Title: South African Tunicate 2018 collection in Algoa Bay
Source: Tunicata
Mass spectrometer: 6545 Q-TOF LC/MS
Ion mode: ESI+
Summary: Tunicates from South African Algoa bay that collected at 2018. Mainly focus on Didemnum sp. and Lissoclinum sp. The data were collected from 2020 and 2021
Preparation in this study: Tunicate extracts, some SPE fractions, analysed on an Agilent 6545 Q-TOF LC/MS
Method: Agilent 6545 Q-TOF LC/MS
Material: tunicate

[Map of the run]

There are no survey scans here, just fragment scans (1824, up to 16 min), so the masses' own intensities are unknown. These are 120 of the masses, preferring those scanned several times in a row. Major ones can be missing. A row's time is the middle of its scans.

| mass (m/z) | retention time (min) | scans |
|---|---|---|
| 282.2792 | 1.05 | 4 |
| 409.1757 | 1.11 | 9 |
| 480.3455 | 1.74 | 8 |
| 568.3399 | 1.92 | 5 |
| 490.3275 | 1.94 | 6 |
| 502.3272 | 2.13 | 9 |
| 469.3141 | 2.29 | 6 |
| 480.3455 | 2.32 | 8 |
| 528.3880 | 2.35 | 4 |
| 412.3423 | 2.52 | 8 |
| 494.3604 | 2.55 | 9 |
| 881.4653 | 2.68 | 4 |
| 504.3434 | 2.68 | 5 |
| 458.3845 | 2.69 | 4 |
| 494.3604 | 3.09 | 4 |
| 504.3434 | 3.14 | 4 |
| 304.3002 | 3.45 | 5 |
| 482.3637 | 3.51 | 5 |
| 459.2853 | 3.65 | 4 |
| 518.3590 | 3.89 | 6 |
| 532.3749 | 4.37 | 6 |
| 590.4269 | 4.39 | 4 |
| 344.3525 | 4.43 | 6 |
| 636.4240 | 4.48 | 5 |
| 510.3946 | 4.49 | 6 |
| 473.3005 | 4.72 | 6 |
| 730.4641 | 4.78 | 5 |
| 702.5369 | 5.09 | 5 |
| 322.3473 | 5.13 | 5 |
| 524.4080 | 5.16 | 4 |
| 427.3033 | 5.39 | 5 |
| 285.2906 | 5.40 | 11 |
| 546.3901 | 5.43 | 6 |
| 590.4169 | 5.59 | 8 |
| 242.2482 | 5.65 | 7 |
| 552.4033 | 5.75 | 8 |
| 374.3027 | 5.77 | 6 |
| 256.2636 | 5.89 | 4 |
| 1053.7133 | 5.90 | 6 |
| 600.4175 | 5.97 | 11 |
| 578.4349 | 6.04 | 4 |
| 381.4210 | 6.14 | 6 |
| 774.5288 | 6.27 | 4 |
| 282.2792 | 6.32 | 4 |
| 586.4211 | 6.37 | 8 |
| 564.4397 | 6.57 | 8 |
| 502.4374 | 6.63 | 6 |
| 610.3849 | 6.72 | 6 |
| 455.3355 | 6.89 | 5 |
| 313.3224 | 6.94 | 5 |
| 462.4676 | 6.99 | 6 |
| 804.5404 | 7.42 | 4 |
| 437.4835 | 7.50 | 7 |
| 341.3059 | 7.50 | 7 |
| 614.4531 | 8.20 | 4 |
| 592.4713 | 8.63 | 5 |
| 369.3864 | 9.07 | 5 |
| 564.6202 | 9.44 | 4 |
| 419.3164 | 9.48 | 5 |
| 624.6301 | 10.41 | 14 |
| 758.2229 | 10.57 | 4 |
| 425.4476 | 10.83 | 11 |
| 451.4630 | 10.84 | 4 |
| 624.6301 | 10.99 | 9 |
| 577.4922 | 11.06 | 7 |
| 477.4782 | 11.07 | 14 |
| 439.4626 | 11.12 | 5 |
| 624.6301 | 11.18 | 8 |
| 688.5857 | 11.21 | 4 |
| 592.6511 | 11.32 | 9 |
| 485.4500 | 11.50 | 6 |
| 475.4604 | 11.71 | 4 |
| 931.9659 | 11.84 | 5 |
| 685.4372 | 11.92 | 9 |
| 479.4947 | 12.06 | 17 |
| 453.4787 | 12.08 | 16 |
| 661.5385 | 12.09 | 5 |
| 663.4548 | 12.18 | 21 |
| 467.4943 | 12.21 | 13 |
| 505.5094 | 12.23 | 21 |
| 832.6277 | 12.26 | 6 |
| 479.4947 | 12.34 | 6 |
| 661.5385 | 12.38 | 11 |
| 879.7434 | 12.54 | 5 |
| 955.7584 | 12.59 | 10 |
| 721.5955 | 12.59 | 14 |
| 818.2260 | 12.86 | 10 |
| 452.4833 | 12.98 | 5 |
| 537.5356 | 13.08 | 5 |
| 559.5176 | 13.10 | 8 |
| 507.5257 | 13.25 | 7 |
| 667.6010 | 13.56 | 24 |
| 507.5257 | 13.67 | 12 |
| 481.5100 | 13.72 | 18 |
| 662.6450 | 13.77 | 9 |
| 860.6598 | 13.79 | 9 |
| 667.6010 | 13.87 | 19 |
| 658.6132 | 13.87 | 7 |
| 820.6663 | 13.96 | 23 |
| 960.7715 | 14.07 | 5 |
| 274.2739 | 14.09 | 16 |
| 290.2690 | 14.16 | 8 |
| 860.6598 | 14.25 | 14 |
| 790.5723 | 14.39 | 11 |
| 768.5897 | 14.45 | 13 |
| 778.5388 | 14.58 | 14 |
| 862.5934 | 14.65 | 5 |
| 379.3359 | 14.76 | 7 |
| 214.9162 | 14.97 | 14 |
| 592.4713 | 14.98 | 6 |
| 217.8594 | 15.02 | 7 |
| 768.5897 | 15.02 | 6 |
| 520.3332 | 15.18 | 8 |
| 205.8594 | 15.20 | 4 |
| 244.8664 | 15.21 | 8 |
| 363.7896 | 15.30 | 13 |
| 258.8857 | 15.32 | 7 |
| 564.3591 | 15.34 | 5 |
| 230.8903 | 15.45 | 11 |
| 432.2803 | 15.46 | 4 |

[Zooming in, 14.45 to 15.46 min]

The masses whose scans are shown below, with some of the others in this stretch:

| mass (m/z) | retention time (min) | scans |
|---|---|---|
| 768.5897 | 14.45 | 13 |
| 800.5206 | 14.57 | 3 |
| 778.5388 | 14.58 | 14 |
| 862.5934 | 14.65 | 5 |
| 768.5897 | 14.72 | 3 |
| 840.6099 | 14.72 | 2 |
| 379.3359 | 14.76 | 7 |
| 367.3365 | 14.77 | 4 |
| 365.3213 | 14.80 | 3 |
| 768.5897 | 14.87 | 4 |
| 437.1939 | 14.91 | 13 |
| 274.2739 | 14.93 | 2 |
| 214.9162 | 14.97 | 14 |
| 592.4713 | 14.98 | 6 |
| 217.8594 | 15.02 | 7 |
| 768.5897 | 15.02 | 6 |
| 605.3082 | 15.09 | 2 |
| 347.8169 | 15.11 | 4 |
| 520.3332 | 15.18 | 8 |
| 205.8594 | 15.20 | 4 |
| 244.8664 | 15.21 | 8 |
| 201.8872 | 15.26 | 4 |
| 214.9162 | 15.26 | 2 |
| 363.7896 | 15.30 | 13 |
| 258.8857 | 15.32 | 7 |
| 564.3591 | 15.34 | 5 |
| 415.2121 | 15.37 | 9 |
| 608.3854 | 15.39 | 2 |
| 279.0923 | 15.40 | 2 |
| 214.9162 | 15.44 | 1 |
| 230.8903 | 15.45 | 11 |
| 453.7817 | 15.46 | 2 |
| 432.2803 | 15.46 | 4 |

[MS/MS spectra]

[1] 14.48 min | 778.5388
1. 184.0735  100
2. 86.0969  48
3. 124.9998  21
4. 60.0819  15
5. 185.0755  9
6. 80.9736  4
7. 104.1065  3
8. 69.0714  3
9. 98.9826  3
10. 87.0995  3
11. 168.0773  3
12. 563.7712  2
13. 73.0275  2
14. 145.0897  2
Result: Lipid: PC 36:6 (C44H76NO8P, [M+H]+). Sum composition; the individual chains are not resolved.
Peaks:
124.9998 C2H6O4P+
86.0969 C5H12N+
80.9736 H2O3P+

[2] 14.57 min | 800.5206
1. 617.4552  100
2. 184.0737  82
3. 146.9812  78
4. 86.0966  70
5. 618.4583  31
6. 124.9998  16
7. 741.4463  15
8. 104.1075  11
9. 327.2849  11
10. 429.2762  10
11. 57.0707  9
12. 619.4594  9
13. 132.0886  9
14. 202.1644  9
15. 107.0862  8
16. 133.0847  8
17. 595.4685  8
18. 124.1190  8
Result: Elutes with scan 1, and together they fit one molecule, C44H76NO8P, as [M+H]+ there and [M+Na]+ here. So this ion is probably C44H76NNaO8P+.
Peaks:
741.4463 C41H67NaO8P+ loss of C3H9N
146.9812 C2H5NaO4P+
107.0862 C8H11+
104.1075 C5H14NO+
86.0966 C5H12N+
57.0707 C4H9+

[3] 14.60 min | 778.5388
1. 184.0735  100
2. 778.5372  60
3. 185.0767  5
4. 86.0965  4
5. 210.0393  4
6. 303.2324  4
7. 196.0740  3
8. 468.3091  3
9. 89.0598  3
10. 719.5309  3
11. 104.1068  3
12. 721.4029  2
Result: [M+H]+ of PC 36:6, C44H76NO8P (rule-based lipid annotation). Sum composition; the individual chains are not resolved.
Peaks:
778.5372 C44H77NO8P+ (precursor)
86.0965 C5H12N+

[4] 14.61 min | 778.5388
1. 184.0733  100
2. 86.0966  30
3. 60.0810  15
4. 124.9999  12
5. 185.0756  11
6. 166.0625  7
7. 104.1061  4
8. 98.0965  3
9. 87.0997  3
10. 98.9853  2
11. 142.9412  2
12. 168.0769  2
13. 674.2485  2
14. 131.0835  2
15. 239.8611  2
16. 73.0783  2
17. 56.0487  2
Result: phosphatidylcholine; PC 36:6; C44H76NO8P; [M+H]+.
Peaks:
166.0625 C5H13NO3P+
124.9999 C2H6O4P+
104.1061 C5H14NO+
86.0966 C5H12N+
60.0810 C3H10N+

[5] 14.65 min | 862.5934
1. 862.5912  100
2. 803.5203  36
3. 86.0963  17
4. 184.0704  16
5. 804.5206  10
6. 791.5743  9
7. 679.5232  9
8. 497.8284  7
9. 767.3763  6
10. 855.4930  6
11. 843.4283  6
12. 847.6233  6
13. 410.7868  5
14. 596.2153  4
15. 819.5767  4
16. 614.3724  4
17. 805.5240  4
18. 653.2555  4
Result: Best ion formula, uncertain: C47H86NNaO9P+. This ion alone may not settle the call. (p = 0.57).
Peaks:
862.5912 C47H86NNaO9P+ (precursor)
803.5203 C44H77NaO9P+ loss of C3H9N
679.5232 C44H72O3P+
86.0963 C5H12N+

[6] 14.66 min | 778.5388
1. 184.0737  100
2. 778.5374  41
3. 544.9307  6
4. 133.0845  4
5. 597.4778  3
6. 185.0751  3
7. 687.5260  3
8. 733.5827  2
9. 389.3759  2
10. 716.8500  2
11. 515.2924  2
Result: PC 36:6, C44H76NO8P, [M+H]+; phosphatidylcholine by its class-specific fragments. Sum composition; the individual chains are not resolved.

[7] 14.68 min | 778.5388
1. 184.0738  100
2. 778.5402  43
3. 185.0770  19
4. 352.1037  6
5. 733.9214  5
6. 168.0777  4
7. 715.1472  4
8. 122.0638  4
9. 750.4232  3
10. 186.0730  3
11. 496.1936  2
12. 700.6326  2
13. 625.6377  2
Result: PC 36:6, C44H76NO8P, [M+H]+; phosphatidylcholine by its class-specific fragments.
Peaks:
778.5402 C44H77NO8P+ (precursor)
168.0777 C5H15NO3P+

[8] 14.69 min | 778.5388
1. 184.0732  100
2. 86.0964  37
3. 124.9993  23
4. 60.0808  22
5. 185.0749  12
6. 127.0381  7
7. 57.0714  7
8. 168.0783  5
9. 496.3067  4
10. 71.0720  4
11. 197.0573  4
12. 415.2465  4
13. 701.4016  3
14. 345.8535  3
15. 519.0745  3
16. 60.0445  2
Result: Level 3: PC 36:6 | C44H76NO8P | [M+H]+. Only the total of carbons and double bonds is known.
Peaks:
168.0783 C5H15NO3P+
127.0381 C6H7O3+
124.9993 C2H6O4P+
86.0964 C5H12N+
60.0808 C3H10N+

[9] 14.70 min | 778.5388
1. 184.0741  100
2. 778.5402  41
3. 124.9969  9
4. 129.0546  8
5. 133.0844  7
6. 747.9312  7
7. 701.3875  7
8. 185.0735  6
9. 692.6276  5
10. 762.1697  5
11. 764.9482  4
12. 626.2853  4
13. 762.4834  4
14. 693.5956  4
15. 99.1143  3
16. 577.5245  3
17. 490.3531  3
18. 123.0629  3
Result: Lipid: PC 36:6 (C44H76NO8P, [M+H]+).
Peaks:
778.5402 C44H77NO8P+ (precursor)
129.0546 C6H9O3+

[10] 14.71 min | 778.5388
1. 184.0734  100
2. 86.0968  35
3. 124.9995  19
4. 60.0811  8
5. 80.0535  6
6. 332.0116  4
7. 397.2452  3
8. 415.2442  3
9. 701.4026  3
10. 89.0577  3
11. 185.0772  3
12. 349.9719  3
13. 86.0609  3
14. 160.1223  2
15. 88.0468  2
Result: Fragments are those of a phosphatidylcholine. Mass fits PC 36:6, C44H76NO8P, as [M+H]+. Sum composition; the individual chains are not resolved.
Peaks:
124.9995 C2H6O4P+
86.0968 C5H12N+
60.0811 C3H10N+

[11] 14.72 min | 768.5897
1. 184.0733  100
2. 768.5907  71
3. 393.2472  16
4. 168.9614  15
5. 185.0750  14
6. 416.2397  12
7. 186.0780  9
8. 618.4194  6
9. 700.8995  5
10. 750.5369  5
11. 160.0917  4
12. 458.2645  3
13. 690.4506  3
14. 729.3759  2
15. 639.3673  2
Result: ether phosphatidylcholine; PC O-36:4; C44H82NO7P; [M+H]+. Sum composition; the individual chains are not resolved.

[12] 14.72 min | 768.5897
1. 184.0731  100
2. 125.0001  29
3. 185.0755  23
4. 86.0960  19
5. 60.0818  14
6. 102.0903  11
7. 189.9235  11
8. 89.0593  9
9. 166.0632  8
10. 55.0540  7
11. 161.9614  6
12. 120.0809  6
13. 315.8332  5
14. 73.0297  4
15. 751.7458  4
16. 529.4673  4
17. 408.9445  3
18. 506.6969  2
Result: Lipid: PC O-36:4 (C44H82NO7P, [M+H]+). Sum composition; the individual chains are not resolved.
Peaks:
166.0632 C5H13NO3P+
125.0001 C2H6O4P+
120.0809 C8H10N+
102.0903 C5H12NO+
86.0960 C5H12N+
55.0540 C4H7+

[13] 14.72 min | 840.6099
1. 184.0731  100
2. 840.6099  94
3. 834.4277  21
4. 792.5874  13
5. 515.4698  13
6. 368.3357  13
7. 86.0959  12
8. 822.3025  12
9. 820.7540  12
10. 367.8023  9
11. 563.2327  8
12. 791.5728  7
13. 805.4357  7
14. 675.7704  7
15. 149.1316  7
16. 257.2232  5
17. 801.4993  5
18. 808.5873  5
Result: Best ion formula, uncertain: C45H88NNaO9P+. This ion alone may not settle the call. (p = 0.62).
Peaks:
840.6099 C45H88NNaO9P+ (precursor)
792.5874 C44H84NNaO7P+ loss of CH4O2
149.1316 C11H17+
86.0959 C5H12N+

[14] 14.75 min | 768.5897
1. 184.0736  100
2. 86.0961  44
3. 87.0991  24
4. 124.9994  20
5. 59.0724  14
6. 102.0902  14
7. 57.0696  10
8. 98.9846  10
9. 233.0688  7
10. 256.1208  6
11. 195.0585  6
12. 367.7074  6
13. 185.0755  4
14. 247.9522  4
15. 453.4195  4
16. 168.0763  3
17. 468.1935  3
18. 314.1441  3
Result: Level 3: PC O-36:4 | C44H82NO7P | [M+H]+.
Peaks:
124.9994 C2H6O4P+
98.9846 H4O4P+
86.0961 C5H12N+
57.0696 C4H9+

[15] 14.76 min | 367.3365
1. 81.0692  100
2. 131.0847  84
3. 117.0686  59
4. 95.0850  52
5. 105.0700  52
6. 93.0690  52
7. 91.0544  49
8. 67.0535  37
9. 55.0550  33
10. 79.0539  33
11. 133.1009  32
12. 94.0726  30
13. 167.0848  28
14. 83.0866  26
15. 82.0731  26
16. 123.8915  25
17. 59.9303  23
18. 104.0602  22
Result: Ion formula C27H43+; adduct and structure open. (p = 0.99).
Candidates, with the chance of each:
22R-hydroxycholesterol (LMST01010086), CC(C)CCC(O)C(C)C1CCC2C3CC=C4CC(O)CCC4(C)C3CCC12C as [M+H-2H2O]+ 21%
25-Hydroxycholesterol, CC(CCCC(C)(C)O)C1CCC2C3CC=C4CC(O)CCC4(C)C3CCC12C as [M+H-2H2O]+ 12%
7alpha-Hydroxycholesterol, CC(C)CCCC(C)C1CCC2C3C(O)C=C4CC(O)CCC4(C)C3CCC12C as [M+H-2H2O]+ 9%
cholest-5-ene-3beta,24-diol, CC(C)C(O)CCC(C)C1CCC2C3CC=C4CC(O)CCC4(C)C3CCC12C as [M+H-2H2O]+ 8%
CC(C)CCCC(C)C1CCC2C3C=CC4=CC=CCC4(C)C3CCC12C as [M+H]+ 6%
other 44%
Peaks:
133.1009 C10H13+
131.0847 C10H11+
105.0700 C8H9+
95.0850 C7H11+
93.0690 C7H9+
91.0544 C7H7+
81.0692 C6H9+
79.0539 C6H7+
67.0535 C5H7+
55.0550 C4H7+

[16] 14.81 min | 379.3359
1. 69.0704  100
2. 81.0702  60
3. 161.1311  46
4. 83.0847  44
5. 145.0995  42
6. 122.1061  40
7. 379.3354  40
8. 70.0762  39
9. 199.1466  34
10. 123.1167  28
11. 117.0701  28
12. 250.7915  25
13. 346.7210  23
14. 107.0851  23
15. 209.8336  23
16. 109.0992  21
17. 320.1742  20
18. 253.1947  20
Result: Best ion formula, uncertain: C28H43+.

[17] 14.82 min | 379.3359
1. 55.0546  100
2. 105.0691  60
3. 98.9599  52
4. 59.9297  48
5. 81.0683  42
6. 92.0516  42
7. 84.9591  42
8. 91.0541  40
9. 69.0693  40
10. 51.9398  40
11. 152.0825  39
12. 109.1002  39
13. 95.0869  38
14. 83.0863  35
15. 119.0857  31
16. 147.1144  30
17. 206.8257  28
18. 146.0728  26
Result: Ion formula C28H43+; adduct and structure open. A better scan would help confirm this. Much of the strong signal is not assigned to this ion.

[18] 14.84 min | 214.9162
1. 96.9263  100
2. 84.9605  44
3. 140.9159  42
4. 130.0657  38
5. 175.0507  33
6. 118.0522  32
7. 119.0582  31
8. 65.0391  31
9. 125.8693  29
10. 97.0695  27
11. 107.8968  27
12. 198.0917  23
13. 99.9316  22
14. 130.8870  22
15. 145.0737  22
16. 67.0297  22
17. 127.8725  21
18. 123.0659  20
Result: Likely inorganic or metal-containing ion. A better scan would help confirm this. (p = 0.78)

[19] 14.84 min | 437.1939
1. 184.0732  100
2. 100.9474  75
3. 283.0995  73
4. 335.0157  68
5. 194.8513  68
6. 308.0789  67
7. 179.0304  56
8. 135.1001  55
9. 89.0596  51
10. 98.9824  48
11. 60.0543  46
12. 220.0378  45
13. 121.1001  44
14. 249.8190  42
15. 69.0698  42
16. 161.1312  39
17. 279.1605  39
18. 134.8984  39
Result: By mass alone: 89.0596 C4H9O2+, 69.0698 C5H9+.

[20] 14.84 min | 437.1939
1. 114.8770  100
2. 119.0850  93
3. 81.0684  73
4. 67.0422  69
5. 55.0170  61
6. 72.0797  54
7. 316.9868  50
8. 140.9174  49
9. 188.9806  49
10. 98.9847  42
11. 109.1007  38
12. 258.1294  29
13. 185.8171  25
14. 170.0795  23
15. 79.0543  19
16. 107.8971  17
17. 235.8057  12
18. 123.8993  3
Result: Best ion formula, uncertain: C24H30NaO6+. A better scan would help confirm this. Much of the strong signal is not assigned to this ion.

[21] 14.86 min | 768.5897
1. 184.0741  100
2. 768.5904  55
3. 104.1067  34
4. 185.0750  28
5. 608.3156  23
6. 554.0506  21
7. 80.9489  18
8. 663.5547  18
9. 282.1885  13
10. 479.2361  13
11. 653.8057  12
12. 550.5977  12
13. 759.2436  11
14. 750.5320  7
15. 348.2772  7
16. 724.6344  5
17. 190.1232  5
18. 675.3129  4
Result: ether phosphatidylcholine; PC O-36:4; C44H82NO7P; [M+H]+.
Peaks:
768.5904 C44H83NO7P+ (precursor)
190.1232 C12H16NO+
104.1067 C5H14NO+

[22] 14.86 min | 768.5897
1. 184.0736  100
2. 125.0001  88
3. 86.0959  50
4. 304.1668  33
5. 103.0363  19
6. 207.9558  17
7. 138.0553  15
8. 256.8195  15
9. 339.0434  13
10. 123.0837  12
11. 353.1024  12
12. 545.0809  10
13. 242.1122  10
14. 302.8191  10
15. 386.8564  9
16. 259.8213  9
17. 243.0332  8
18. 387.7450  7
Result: Lipid: PC O-36:4 (C44H82NO7P, [M+H]+). Sum composition; the individual chains are not resolved.
Peaks:
304.1668 C14H27NO4P+
138.0553 C7H8NO2+
125.0001 C2H6O4P+
86.0959 C5H12N+

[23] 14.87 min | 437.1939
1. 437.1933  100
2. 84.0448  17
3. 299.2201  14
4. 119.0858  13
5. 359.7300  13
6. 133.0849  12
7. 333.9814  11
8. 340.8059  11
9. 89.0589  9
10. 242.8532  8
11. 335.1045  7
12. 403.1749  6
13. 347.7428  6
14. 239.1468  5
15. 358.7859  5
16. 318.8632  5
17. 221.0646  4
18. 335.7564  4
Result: Best ion formula, uncertain: C24H30NaO6+. A better scan would help confirm this.

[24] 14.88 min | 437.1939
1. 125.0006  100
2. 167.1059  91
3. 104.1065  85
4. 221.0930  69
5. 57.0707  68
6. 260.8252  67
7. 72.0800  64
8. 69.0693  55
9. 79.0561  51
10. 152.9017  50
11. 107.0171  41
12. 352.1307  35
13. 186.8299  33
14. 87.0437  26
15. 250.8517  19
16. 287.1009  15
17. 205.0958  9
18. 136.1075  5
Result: Best ion formula, uncertain: C24H30NaO6+. A better scan would help confirm this.

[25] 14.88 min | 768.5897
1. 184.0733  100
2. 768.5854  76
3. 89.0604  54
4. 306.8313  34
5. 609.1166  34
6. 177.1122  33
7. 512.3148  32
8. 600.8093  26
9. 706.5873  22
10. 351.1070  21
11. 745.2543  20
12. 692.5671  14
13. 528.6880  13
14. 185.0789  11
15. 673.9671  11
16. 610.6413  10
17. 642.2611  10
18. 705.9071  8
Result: Lipid: PC O-36:4 (C44H82NO7P, [M+H]+).
Peaks:
768.5854 C44H83NO7P+ (precursor)
512.3148 C27H47NO6P+

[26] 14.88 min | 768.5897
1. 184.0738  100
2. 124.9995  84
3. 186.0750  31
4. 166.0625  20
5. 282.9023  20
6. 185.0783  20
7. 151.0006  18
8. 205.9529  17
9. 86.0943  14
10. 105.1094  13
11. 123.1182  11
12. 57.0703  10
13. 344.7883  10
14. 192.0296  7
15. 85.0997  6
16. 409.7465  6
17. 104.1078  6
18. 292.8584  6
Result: ether phosphatidylcholine; PC O-36:4; C44H82NO7P; [M+H]+.
Peaks:
192.0296 C9H6NO4+
166.0625 C5H13NO3P+
124.9995 C2H6O4P+
104.1078 C5H14NO+
57.0703 C4H9+

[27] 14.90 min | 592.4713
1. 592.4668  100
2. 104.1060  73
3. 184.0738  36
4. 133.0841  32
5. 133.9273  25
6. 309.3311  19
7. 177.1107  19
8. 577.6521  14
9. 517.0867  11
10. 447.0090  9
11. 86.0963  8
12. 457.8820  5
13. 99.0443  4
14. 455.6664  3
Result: Probably LPC O-24:1, C32H66NO6P, as [M+H]+.

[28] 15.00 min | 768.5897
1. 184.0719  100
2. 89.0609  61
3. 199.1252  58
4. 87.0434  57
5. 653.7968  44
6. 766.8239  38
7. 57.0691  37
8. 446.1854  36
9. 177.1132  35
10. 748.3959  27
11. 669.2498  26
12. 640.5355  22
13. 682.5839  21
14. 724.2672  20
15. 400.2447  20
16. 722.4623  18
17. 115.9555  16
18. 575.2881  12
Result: Level 3: PC O-36:4 | C44H82NO7P | [M+H]+.
Peaks:
400.2447 C17H39NO7P+
87.0434 C4H7O2+
57.0691 C4H9+

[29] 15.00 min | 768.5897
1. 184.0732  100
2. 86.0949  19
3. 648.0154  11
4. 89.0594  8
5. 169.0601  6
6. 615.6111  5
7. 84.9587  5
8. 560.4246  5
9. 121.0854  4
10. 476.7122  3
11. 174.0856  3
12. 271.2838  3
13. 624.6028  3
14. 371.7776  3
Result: Level 3: PC O-36:4 | C44H82NO7P | [M+H]+.
Peaks:
121.0854 C5H13O3+

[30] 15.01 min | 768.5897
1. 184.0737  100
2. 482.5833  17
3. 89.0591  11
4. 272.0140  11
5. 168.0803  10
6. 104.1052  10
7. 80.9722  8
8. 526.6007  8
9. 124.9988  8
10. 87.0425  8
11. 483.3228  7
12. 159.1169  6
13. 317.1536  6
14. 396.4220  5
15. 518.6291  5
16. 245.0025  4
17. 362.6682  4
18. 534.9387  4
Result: Level 3: PC O-36:4 | C44H82NO7P | [M+H]+.
Peaks:
483.3228 C27H48O5P+
317.1536 C22H21O2+
168.0803 C12H10N+
159.1169 C12H15+
124.9988 C2H6O4P+

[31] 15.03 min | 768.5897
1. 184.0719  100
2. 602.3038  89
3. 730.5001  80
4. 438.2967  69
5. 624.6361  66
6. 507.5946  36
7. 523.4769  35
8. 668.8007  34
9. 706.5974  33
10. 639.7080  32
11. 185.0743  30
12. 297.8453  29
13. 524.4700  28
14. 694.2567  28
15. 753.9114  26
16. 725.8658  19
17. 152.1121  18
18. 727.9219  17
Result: ether phosphatidylcholine; PC O-36:4; C44H82NO7P; [M+H]+.
Peaks:
438.2967 C21H45NO6P+

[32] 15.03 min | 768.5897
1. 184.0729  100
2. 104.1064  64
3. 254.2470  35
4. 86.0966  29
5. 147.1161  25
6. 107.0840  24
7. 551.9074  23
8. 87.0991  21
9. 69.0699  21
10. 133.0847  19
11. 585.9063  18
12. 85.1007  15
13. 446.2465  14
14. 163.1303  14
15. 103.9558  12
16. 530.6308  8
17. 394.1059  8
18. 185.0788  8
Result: Lipid: PC O-36:4 (C44H82NO7P, [M+H]+).
Peaks:
254.2470 C16H32NO+
147.1161 C11H15+
104.1064 C5H14NO+
86.0966 C5H12N+
85.1007 C6H13+
69.0699 C5H9+

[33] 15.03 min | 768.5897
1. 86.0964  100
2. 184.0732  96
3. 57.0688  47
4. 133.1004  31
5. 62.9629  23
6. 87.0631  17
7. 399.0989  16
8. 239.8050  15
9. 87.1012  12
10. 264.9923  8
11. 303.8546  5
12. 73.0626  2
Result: [M+H]+ of PC O-36:4, C44H82NO7P (rule-based lipid annotation). Sum composition; the individual chains are not resolved.
Peaks:
133.1004 C10H13+
86.0964 C5H12N+

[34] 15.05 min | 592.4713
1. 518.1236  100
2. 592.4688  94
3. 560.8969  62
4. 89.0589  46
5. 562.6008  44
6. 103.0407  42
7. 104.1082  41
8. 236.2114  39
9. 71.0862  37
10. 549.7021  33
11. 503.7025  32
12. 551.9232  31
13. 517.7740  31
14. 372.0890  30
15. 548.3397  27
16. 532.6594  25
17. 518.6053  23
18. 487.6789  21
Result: Ion formula C32H67NO6P+; adduct and structure open. A better scan would help confirm this. Much of the strong signal is not assigned to this ion.

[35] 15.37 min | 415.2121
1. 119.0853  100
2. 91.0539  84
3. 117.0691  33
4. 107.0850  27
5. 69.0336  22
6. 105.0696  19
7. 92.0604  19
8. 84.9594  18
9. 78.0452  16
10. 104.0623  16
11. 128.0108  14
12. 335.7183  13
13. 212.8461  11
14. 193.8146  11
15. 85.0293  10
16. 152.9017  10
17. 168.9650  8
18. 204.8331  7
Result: Ion formula C24H31O6+; adduct and structure open. (p = 0.97).
Candidates, with the chance of each:
Dimethyldibenzylidene sorbitol, Cc1ccc(C2OC3COC(c4ccc(C)c(C)c4)OC3C(C(O)CO)O2)cc1C as [M+H]+ 12%
Schizandrin, COc1cc2c(c(OC)c1OC)-c1c(cc(OC)c(OC)c1OC)CC(C)(O)C(C)C2 as [M+H-H2O]+ 5%
other 83%
Peaks:
128.0108 C5H4O4+•
119.0853 C9H11+
117.0691 C9H9+
107.0850 C8H11+
105.0696 C8H9+
104.0623 C8H8+•
91.0539 C7H7+
85.0293 C4H5O2+
69.0336 C4H5O+

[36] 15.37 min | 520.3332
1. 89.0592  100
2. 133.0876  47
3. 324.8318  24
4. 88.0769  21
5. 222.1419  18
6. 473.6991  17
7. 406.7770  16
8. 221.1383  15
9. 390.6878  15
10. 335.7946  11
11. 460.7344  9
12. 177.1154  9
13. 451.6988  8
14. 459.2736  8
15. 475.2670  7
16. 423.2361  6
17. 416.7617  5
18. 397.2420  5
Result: Ion formula C22H50NO12+; adduct and structure open. (p = 0.98).
Peaks:
221.1383 C10H21O5+
89.0592 C4H9O2+

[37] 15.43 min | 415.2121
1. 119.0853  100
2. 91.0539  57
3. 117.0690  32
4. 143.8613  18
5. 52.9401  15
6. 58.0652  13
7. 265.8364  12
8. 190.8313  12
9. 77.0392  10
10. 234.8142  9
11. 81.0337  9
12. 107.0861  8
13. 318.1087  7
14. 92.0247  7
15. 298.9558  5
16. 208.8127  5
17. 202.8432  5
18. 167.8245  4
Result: Ion formula C24H31O6+; adduct and structure open. (p = 0.98).
Candidates, with the chance of each:
Schizandrin, COc1cc2c(c(OC)c1OC)-c1c(cc(OC)c(OC)c1OC)CC(C)(O)C(C)C2 as [M+H-H2O]+ 22%
Dimethyldibenzylidene sorbitol, Cc1ccc(C2OC3COC(c4ccc(C)c(C)c4)OC3C(C(O)CO)O2)cc1C as [M+H]+ 6%
CCc1ccc(C2OC3COC(c4ccc(CC)cc4)OC3C(C(O)CO)O2)cc1 as [M+H]+ 3%
other 69%
Peaks:
119.0853 C9H11+
117.0690 C9H9+
107.0861 C8H11+
91.0539 C7H7+
81.0337 C5H5O+
77.0392 C6H5+

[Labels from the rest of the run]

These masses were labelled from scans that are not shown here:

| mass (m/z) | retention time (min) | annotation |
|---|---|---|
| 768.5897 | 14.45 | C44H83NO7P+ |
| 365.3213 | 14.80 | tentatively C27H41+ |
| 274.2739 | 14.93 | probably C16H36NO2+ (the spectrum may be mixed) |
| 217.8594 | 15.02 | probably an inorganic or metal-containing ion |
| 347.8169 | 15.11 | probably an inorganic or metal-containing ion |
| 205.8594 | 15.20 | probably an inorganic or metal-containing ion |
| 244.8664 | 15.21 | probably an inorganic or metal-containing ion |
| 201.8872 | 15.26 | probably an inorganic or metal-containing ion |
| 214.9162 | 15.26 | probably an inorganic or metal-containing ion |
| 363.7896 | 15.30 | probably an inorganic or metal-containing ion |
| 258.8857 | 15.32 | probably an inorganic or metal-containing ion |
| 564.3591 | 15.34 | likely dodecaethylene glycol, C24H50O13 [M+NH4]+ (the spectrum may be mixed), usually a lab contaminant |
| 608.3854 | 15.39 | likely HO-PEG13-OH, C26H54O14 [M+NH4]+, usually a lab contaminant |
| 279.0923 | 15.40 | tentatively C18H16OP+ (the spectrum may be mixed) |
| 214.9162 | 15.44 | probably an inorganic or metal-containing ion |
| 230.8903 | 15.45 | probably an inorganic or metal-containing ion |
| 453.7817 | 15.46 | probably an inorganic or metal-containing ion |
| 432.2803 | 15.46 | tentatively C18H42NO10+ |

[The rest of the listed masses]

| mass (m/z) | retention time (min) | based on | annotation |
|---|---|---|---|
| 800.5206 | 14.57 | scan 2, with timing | probably [M+Na]+ of the molecule that gives 778.5388 (PC 36:6) |
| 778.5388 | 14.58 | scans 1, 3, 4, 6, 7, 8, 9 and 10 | PC 36:6, C44H76NO8P [M+H]+ |
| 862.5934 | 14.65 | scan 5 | tentatively C47H86NNaO9P+ |
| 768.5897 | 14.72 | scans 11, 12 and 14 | PC O-36:4, C44H82NO7P [M+H]+ |
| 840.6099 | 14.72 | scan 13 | tentatively C45H88NNaO9P+ |
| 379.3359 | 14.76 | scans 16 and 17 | tentatively C28H43+ |
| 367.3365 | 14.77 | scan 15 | C27H43+ |
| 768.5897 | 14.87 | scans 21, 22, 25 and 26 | PC O-36:4, C44H82NO7P [M+H]+ |
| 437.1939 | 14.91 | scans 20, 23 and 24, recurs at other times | tentatively C24H30NaO6+ (the spectrum may be mixed) (perhaps background, or a peak's tail) |
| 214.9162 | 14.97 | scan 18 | probably an inorganic or metal-containing ion |
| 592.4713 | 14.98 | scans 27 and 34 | likely LPC O-24:1, C32H66NO6P [M+H]+ |
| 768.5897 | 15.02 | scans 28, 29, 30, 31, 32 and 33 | PC O-36:4, C44H82NO7P [M+H]+ |
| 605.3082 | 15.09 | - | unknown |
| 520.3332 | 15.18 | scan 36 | C22H50NO12+ |
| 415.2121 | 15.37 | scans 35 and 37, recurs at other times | C24H31O6+ (perhaps background, or a peak's tail) |

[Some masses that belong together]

- At 14.58 min, 2 masses probably come from one molecule, PC 36:6 (C44H76NO8P): 778.5388 [M+H]+ and 800.5206 [M+Na]+.